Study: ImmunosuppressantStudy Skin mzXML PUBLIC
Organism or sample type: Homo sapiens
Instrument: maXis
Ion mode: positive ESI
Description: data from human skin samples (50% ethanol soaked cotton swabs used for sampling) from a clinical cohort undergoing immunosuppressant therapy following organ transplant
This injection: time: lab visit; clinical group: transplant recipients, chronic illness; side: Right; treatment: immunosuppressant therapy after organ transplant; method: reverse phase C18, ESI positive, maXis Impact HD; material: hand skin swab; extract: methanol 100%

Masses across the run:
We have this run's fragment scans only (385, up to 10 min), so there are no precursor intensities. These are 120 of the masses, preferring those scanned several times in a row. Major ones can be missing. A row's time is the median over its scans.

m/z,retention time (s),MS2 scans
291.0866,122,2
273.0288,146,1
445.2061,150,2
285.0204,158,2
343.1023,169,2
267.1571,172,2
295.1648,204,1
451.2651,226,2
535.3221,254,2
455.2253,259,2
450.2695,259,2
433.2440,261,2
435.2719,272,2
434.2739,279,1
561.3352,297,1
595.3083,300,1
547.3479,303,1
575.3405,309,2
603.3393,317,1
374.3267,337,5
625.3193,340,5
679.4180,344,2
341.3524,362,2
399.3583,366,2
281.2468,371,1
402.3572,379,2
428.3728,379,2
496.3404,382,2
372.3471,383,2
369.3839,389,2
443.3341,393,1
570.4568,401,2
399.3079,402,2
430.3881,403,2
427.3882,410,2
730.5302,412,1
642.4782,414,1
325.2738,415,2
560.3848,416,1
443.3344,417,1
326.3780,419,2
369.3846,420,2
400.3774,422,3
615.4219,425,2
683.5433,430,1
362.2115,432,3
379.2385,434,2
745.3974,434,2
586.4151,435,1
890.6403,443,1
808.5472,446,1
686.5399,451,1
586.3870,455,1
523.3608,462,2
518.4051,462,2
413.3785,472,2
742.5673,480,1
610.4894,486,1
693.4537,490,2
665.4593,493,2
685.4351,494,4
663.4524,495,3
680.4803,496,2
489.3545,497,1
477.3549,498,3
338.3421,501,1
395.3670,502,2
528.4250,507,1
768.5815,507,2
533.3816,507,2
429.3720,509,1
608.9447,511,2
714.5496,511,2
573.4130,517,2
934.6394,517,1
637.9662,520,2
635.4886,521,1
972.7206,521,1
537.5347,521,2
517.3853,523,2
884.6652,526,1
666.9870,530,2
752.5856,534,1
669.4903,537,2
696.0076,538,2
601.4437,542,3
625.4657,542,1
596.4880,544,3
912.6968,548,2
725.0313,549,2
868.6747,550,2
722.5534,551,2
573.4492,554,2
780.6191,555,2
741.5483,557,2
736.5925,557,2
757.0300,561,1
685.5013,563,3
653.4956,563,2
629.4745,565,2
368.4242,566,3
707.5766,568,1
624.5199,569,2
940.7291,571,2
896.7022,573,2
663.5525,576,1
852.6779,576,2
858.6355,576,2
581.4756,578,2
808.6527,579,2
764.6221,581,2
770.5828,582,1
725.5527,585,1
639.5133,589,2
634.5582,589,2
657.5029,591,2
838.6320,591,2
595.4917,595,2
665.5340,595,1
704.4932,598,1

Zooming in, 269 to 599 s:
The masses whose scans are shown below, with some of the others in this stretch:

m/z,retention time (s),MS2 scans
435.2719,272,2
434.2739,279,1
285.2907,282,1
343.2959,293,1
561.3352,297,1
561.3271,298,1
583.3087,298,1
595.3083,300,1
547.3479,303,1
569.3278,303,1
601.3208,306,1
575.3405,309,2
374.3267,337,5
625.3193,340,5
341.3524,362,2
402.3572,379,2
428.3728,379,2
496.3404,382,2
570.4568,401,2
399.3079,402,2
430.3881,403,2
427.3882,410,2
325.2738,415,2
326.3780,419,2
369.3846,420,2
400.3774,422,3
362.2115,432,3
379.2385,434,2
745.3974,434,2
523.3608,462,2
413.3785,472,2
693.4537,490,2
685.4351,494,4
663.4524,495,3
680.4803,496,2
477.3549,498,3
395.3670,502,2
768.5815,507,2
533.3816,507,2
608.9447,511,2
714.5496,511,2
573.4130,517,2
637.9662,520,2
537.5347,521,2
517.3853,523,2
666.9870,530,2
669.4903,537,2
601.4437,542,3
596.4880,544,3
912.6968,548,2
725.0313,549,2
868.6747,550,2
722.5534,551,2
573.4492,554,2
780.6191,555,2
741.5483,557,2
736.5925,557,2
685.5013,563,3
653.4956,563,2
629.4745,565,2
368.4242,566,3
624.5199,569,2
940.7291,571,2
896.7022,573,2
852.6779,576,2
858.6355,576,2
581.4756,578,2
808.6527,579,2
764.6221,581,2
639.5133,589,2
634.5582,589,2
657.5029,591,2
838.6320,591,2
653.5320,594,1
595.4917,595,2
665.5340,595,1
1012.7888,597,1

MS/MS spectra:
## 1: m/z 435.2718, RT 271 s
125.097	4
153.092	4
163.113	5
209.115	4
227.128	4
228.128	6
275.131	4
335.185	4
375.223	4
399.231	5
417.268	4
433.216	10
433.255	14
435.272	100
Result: Low-mass fragments fit 125.097 C8H13O+. No formula scored well. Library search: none.

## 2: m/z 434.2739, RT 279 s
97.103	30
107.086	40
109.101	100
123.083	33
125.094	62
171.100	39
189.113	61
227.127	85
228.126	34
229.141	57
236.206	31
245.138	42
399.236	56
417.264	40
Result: Precursor loses H2O + NH3 to 399.236. Low-mass fragments fit 109.101 C8H13+, 107.086 C8H11+. No formula scored well. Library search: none.

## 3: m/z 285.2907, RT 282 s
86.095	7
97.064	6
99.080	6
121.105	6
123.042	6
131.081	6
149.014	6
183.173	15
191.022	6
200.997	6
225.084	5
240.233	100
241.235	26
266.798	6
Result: Tentative composition C17H37N2O+.
Chance of each structure for C17H36N2O [M+H]+:
N-[3-(Dimethylamino)propyl]dodecanamide, CCCCCCCCCCCC(=O)NCCCN(C)C, p=0.13
N-[2-(dimethylamino)ethyl]tridecanamide, CCCCCCCCCCCCC(=O)NCCN(C)C, p=0.12
N-[3-(ethylamino)propyl]dodecanamide, CCCCCCCCCCCC(=O)NCCCNCC, p=0.08
not listed, p=0.67
Peak assignments:
240.233 C15H30NO+ (loss of C2H7N)
99.080 C6H11O+
97.064 C6H9O+
86.095 C5H12N+

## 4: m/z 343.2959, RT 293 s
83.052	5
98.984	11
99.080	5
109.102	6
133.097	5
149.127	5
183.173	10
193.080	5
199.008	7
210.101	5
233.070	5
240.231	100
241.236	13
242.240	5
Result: Ion formula C19H39N2O3+; adduct and structure open. Class: Carboxylic acids and derivatives. A better scan would help confirm this.
Peak assignments:
240.231 C15H30NO+
133.097 C5H13N2O2+
109.102 C8H13+
99.080 C6H11O+

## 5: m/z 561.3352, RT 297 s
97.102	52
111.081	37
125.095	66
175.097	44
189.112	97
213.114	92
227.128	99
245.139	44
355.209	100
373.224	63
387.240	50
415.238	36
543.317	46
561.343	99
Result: Low-mass fragments fit 111.081 C7H11O+. No formula scored well. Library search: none.

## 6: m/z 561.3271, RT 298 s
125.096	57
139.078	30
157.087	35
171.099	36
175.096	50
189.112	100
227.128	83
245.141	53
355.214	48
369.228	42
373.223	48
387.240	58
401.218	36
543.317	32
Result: Tentative composition C28H49O11+.
Peak assignments:
543.317 C28H47O10+ (loss of H2O)
401.218 C20H33O8+
387.240 C20H35O7+
373.223 C19H33O7+
369.228 C20H33O6+
227.128 C12H19O4+
189.112 C9H17O4+
175.096 C8H15O4+
157.087 C8H13O3+
125.096 C8H13O+

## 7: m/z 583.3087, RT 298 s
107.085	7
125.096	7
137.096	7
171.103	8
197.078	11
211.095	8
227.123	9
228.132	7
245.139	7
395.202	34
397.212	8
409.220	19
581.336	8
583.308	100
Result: Tentative composition C28H48NaO11+.
Peak assignments:
583.308 C28H48NaO11+ precursor
395.202 C19H32NaO7+
245.139 C12H21O5+
211.095 C9H16NaO4+
197.078 C8H14NaO4+
171.103 C9H15O3+
137.096 C9H13O+
125.096 C8H13O+
107.085 C8H11+

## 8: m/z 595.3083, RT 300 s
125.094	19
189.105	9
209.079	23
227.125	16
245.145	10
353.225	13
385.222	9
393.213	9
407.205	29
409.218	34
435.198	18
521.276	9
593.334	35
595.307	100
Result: No formula scored well. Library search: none.

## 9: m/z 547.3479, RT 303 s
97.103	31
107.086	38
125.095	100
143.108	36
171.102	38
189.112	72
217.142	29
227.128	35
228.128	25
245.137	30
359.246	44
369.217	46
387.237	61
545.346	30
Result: Low-mass fragments fit 171.102 C9H15O3+, 107.086 C8H11+. No formula scored well. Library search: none.

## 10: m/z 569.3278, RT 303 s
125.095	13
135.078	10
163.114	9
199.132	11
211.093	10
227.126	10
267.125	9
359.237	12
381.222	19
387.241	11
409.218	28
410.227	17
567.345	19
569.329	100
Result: Tentative composition C28H50NaO10+. This ion alone may not settle the call.

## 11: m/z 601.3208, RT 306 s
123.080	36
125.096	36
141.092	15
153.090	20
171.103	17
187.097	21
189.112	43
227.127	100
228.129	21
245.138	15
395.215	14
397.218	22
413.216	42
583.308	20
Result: Tentative composition C30H49O12+.
Peak assignments:
583.308 C30H47O11+ (loss of H2O)
413.216 C21H33O8+
245.138 C12H21O5+
227.127 C12H19O4+
189.112 C9H17O4+
187.097 C9H15O4+
153.090 C9H13O2+
141.092 C8H13O2+
125.096 C8H13O+
123.080 C8H11O+

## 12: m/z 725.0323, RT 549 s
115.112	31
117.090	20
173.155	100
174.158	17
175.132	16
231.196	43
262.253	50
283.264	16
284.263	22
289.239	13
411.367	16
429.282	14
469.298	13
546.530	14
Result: Low-mass fragments fit 173.155 C10H21O2+, 115.112 C7H15O+. No formula scored well. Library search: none.

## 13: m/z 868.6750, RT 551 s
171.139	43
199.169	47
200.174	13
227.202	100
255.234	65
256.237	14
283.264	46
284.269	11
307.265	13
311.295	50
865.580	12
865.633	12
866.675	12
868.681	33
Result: Ion formula C46H94NO13+; adduct and structure open. A better scan would help confirm this.

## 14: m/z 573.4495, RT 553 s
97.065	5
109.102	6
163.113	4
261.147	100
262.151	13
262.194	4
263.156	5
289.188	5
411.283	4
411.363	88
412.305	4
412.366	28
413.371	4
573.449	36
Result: Tentative composition C36H61O5+. A better scan would help confirm this.
Peak assignments:
573.449 C36H61O5+ precursor
411.363 C29H47O+
261.147 C16H21O3+
163.113 C11H15O+
109.102 C8H13+
97.065 C6H9O+

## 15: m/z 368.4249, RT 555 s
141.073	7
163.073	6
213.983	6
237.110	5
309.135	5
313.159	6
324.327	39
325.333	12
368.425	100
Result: Tentative composition C25H54N+.

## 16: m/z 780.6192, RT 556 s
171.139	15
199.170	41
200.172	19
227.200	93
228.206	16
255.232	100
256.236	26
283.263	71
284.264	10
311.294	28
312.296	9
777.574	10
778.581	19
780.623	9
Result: Ion C42H86NO11+, likely [M+NH4]+ of C42H82O11; structure open. Class: Glycerolipids. A better scan would help confirm this.
Chance of each structure for C42H82O11 [M+NH4]+:
CCCCCCCCCCCCCC(=O)OCCOCCOCCOCCOCCOCCOCCOCCOC(=O)CCCCCCCCCCC (in silico), p=0.19
not listed, p=0.81
Peak assignments:
780.623 C42H86NO11+ precursor
311.294 C20H39O2+
283.263 C18H35O2+
255.232 C16H31O2+
227.200 C14H27O2+
199.170 C12H23O2+

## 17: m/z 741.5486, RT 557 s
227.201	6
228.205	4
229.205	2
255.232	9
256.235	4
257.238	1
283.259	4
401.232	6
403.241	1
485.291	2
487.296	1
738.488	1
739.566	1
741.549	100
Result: Ion formula C40H78NaO10+; adduct and structure open. This ion alone may not settle the call.

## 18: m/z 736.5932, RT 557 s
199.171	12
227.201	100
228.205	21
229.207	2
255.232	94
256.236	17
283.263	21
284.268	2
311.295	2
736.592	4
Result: Ion C40H82NO10+, likely [M+NH4]+ of C40H78O10; structure open. Class: Glycerolipids. A better scan would help confirm this.
Chance of each structure for C40H78O10 [M+NH4]+:
CCCCCCCCCCCCCC(=O)OCCOCCOCCOCCOCCOCCOCCOC(=O)CCCCCCCCCCC (in silico), p=0.15
not listed, p=0.85
Peak assignments:
736.592 C40H82NO10+ precursor
283.263 C18H35O2+
255.232 C16H31O2+
227.201 C14H27O2+
199.171 C12H23O2+

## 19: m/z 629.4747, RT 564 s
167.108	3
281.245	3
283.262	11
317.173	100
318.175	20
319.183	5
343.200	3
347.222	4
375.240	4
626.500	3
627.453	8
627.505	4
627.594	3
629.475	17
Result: Tentative composition C37H66NaO6+. This ion alone may not settle the call.
Peak assignments:
629.475 C37H66NaO6+ precursor
347.222 C21H31O4+
317.173 C17H26NaO4+
283.262 C18H35O2+

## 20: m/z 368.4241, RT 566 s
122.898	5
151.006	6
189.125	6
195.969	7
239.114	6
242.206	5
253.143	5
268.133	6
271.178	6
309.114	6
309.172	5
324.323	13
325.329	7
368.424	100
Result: Tentative composition C25H54N+. A better scan would help confirm this.

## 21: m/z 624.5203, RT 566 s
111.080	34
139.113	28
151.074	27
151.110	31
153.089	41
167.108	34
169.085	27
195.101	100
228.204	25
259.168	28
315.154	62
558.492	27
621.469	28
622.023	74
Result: Tentative composition C37H70NO6+. A better scan would help confirm this. Much of the strong signal is not assigned to this ion.

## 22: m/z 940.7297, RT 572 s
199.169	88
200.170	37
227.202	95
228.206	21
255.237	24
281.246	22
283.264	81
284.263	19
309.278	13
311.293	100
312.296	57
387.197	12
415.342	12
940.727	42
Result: [M+NH4]+ of C50H98O14; a weak lead is CCCCCCCCCCCCCCCCCC(=O)OCCOCCOCCOCCOCCOCCOCCOCCOCCOCCOCCOC(=O)CCCCCCCCC or something close to it. Class: Glycerolipids.
Peak assignments:
940.727 C50H102NO14+ precursor
415.342 C24H47O5+
387.197 C26H27O3+
311.293 C20H39O2+
309.278 C20H37O2+
283.264 C18H35O2+
281.246 C18H33O2+
227.202 C14H27O2+
199.169 C12H23O2+

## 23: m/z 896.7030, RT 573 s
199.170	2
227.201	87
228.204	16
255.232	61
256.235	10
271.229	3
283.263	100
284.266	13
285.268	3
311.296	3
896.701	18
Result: [M+NH4]+ of C48H94O13; a weak lead is CCCCCCCCCCCCCCCC(=O)OCCOCCOCCOCCOCCOCCOCCOCCOCCOCCOC(=O)CCCCCCCCCCC or something close to it. Class: Glycerolipids.
Peak assignments:
896.701 C48H98NO13+ precursor
283.263 C18H35O2+
255.232 C16H31O2+
227.201 C14H27O2+

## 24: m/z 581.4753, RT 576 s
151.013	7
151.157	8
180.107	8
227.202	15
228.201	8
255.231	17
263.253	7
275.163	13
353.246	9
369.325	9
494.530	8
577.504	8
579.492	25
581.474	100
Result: No formula scored well. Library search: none.

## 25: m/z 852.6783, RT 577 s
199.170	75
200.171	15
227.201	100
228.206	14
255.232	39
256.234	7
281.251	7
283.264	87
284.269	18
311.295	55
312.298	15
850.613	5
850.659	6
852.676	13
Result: [M+NH4]+ of C46H90O12; a weak lead is CCCCCCCCCCCCCCCCCC(=O)OCCOCCOCCOCCOCCOCCOCCOCCOCCOC(=O)CCCCCCCCC or something close to it. Class: Glycerolipids.
Peak assignments:
852.676 C46H94NO12+ precursor
311.295 C20H39O2+
283.264 C18H35O2+
255.232 C16H31O2+
227.201 C14H27O2+
199.170 C12H23O2+

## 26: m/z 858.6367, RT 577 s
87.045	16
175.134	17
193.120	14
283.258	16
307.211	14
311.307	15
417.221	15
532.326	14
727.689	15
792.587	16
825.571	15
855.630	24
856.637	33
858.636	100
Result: Tentative composition C46H90NaO12+. What was isolated is the M+1 isotope of that ion.

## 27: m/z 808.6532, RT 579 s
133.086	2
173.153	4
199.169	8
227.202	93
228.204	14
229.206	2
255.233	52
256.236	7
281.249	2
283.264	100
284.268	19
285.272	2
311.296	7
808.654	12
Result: Ion C44H90NO11+, likely [M+NH4]+ of C44H86O11; structure open. A better scan would help confirm this.
Chance of each structure for C44H86O11 [M+NH4]+:
CCCCCCCCCCCCCCCC(=O)OCCOCCOCCOCCOCCOCCOCCOCCOC(=O)CCCCCCCCCCC, p=0.45
CCCCCCCCCCCCCCCCCC(=O)OCCOCCOCCOCCOCCOCCOCCOCCOC(=O)CCCCCCCCC, p=0.03
not listed, p=0.52
Peak assignments:
808.654 C44H90NO11+ precursor
311.296 C20H39O2+
283.264 C18H35O2+
255.233 C16H31O2+
227.202 C14H27O2+
199.169 C12H23O2+

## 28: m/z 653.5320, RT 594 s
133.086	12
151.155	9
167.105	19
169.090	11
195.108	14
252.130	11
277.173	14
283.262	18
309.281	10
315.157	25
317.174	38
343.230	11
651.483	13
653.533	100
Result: No formula scored well. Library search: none.

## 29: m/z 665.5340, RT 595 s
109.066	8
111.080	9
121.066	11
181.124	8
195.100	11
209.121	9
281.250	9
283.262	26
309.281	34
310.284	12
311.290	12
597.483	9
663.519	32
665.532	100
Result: Low-mass fragments fit 121.066 C8H9O+. No formula scored well. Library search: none.

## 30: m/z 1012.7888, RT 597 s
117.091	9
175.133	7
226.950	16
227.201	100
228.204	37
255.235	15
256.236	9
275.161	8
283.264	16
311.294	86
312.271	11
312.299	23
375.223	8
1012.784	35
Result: [M+NH4]+ of C54H106O15; probably CCCCCCCCCCCCCCCCCC(=O)OCCOCCOCCOCCOCCOCCOCCOCCOCCOCCOCCOCCOC(=O)CCCCCCCCCCC or a near isomer. Class: Glycerolipids. A better scan would help confirm this.
Peak assignments:
1012.784 C54H110NO15+ precursor
311.294 C20H39O2+
283.264 C18H35O2+
227.201 C14H27O2+
175.133 C9H19O3+
117.091 C6H13O2+

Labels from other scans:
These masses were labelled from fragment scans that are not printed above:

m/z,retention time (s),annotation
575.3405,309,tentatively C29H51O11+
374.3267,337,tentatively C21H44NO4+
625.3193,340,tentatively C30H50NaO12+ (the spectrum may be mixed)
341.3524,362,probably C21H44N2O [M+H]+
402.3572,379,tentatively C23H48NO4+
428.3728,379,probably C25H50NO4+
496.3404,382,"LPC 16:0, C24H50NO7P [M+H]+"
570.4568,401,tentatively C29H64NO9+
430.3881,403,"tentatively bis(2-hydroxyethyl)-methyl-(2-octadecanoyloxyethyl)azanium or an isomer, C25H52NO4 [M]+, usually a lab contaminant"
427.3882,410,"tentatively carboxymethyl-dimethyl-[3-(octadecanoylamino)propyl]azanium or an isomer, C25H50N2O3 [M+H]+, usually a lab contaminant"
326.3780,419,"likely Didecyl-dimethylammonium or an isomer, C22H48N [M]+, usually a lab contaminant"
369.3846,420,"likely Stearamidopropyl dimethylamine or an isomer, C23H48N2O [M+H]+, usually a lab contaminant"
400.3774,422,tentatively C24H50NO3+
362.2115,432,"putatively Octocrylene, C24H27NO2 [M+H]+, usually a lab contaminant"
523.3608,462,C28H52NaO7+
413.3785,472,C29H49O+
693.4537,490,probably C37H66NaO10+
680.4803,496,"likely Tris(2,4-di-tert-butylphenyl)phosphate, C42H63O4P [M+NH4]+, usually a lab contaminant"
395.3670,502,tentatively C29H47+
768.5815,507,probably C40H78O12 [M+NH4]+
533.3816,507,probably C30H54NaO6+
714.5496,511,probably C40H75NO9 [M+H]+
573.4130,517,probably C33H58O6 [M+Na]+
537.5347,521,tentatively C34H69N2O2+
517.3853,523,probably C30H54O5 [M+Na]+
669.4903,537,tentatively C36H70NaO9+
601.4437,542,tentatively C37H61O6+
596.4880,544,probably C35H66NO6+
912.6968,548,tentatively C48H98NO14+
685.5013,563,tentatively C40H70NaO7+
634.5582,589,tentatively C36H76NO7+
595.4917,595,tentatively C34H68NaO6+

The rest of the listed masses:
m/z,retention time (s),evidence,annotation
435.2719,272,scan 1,unassigned
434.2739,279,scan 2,unassigned
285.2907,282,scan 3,tentatively C17H37N2O+
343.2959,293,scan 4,probably C19H39N2O3+
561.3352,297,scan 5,unassigned
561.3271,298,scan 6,tentatively C28H49O11+
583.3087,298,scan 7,tentatively C28H48NaO11+
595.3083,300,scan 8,unassigned
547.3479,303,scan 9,unassigned
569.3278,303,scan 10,tentatively C28H50NaO10+
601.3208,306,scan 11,tentatively C30H49O12+
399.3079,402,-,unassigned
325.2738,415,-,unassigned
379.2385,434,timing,"probably [M+NH4]+ of the molecule that gives 362.2115 (putatively Octocrylene), usually a lab contaminant"
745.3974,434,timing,"probably [2M+Na]+ of the molecule that gives 362.2115 (putatively Octocrylene), usually a lab contaminant"
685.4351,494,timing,"probably [M+Na]+ of the molecule that gives 680.4803 (likely Tris(2,4-di-tert-butylphenyl)phosphate), usually a lab contaminant"
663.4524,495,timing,"probably [M+H]+ of the molecule that gives 680.4803 (likely Tris(2,4-di-tert-butylphenyl)phosphate), usually a lab contaminant"
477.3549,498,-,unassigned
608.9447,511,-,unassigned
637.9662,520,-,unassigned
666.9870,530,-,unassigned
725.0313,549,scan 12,unassigned
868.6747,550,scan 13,probably C46H94NO13+
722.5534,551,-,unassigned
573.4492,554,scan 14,tentatively C36H61O5+
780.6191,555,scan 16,probably C42H82O11 [M+NH4]+
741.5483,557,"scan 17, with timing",probably [M+Na]+ of the molecule that gives 736.5925 (C40H78O10)
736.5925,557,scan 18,probably C40H78O10 [M+NH4]+
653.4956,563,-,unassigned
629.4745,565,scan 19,tentatively C37H66NaO6+
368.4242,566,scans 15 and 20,tentatively C25H54N+
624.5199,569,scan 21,tentatively C37H70NO6+ (the spectrum may be mixed)
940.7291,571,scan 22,"tentatively CCCCCCCCCCCCCCCCCC(=O)OCCOCCOCCOCCOCCOCCOCCOCCOCCOCCOCCOC(=O)CCCCCCCCC or an isomer, C50H98O14 [M+NH4]+, usually a lab contaminant"
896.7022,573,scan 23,"tentatively CCCCCCCCCCCCCCCC(=O)OCCOCCOCCOCCOCCOCCOCCOCCOCCOCCOC(=O)CCCCCCCCCCC or an isomer, C48H94O13 [M+NH4]+, usually a lab contaminant"
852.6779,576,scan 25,"tentatively CCCCCCCCCCCCCCCCCC(=O)OCCOCCOCCOCCOCCOCCOCCOCCOCCOC(=O)CCCCCCCCC or an isomer, C46H90O12 [M+NH4]+, usually a lab contaminant"
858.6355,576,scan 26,perhaps an isotope peak of C46H90NaO12+
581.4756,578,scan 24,unassigned
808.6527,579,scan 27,"probably C44H86O11 [M+NH4]+, in a PEG-type series, so probably a contaminant"
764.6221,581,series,"probably an ethoxylated polymer, one of a series with steps of C2H4O"
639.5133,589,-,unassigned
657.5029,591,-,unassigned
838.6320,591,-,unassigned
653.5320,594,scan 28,unassigned
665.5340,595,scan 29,unassigned
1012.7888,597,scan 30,"likely CCCCCCCCCCCCCCCCCC(=O)OCCOCCOCCOCCOCCOCCOCCOCCOCCOCCOCCOCCOC(=O)CCCCCCCCCCC or an isomer, C54H106O15 [M+NH4]+, usually a lab contaminant"

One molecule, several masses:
- At 432 s, 3 masses probably come from one molecule, putatively Octocrylene (C24H27NO2), usually a lab contaminant: 362.2115 [M+H]+, 379.2385 [M+NH4]+ and 745.3974 [2M+Na]+.
- At 496 s, 3 masses probably come from one molecule, likely Tris(2,4-di-tert-butylphenyl)phosphate (C42H63O4P), usually a lab contaminant: 680.4803 [M+NH4]+, 663.4524 [M+H]+ and 685.4351 [M+Na]+.
- At 557 s, 2 masses probably come from one molecule, C40H78O10: 736.5925 [M+NH4]+ and 741.5483 [M+Na]+.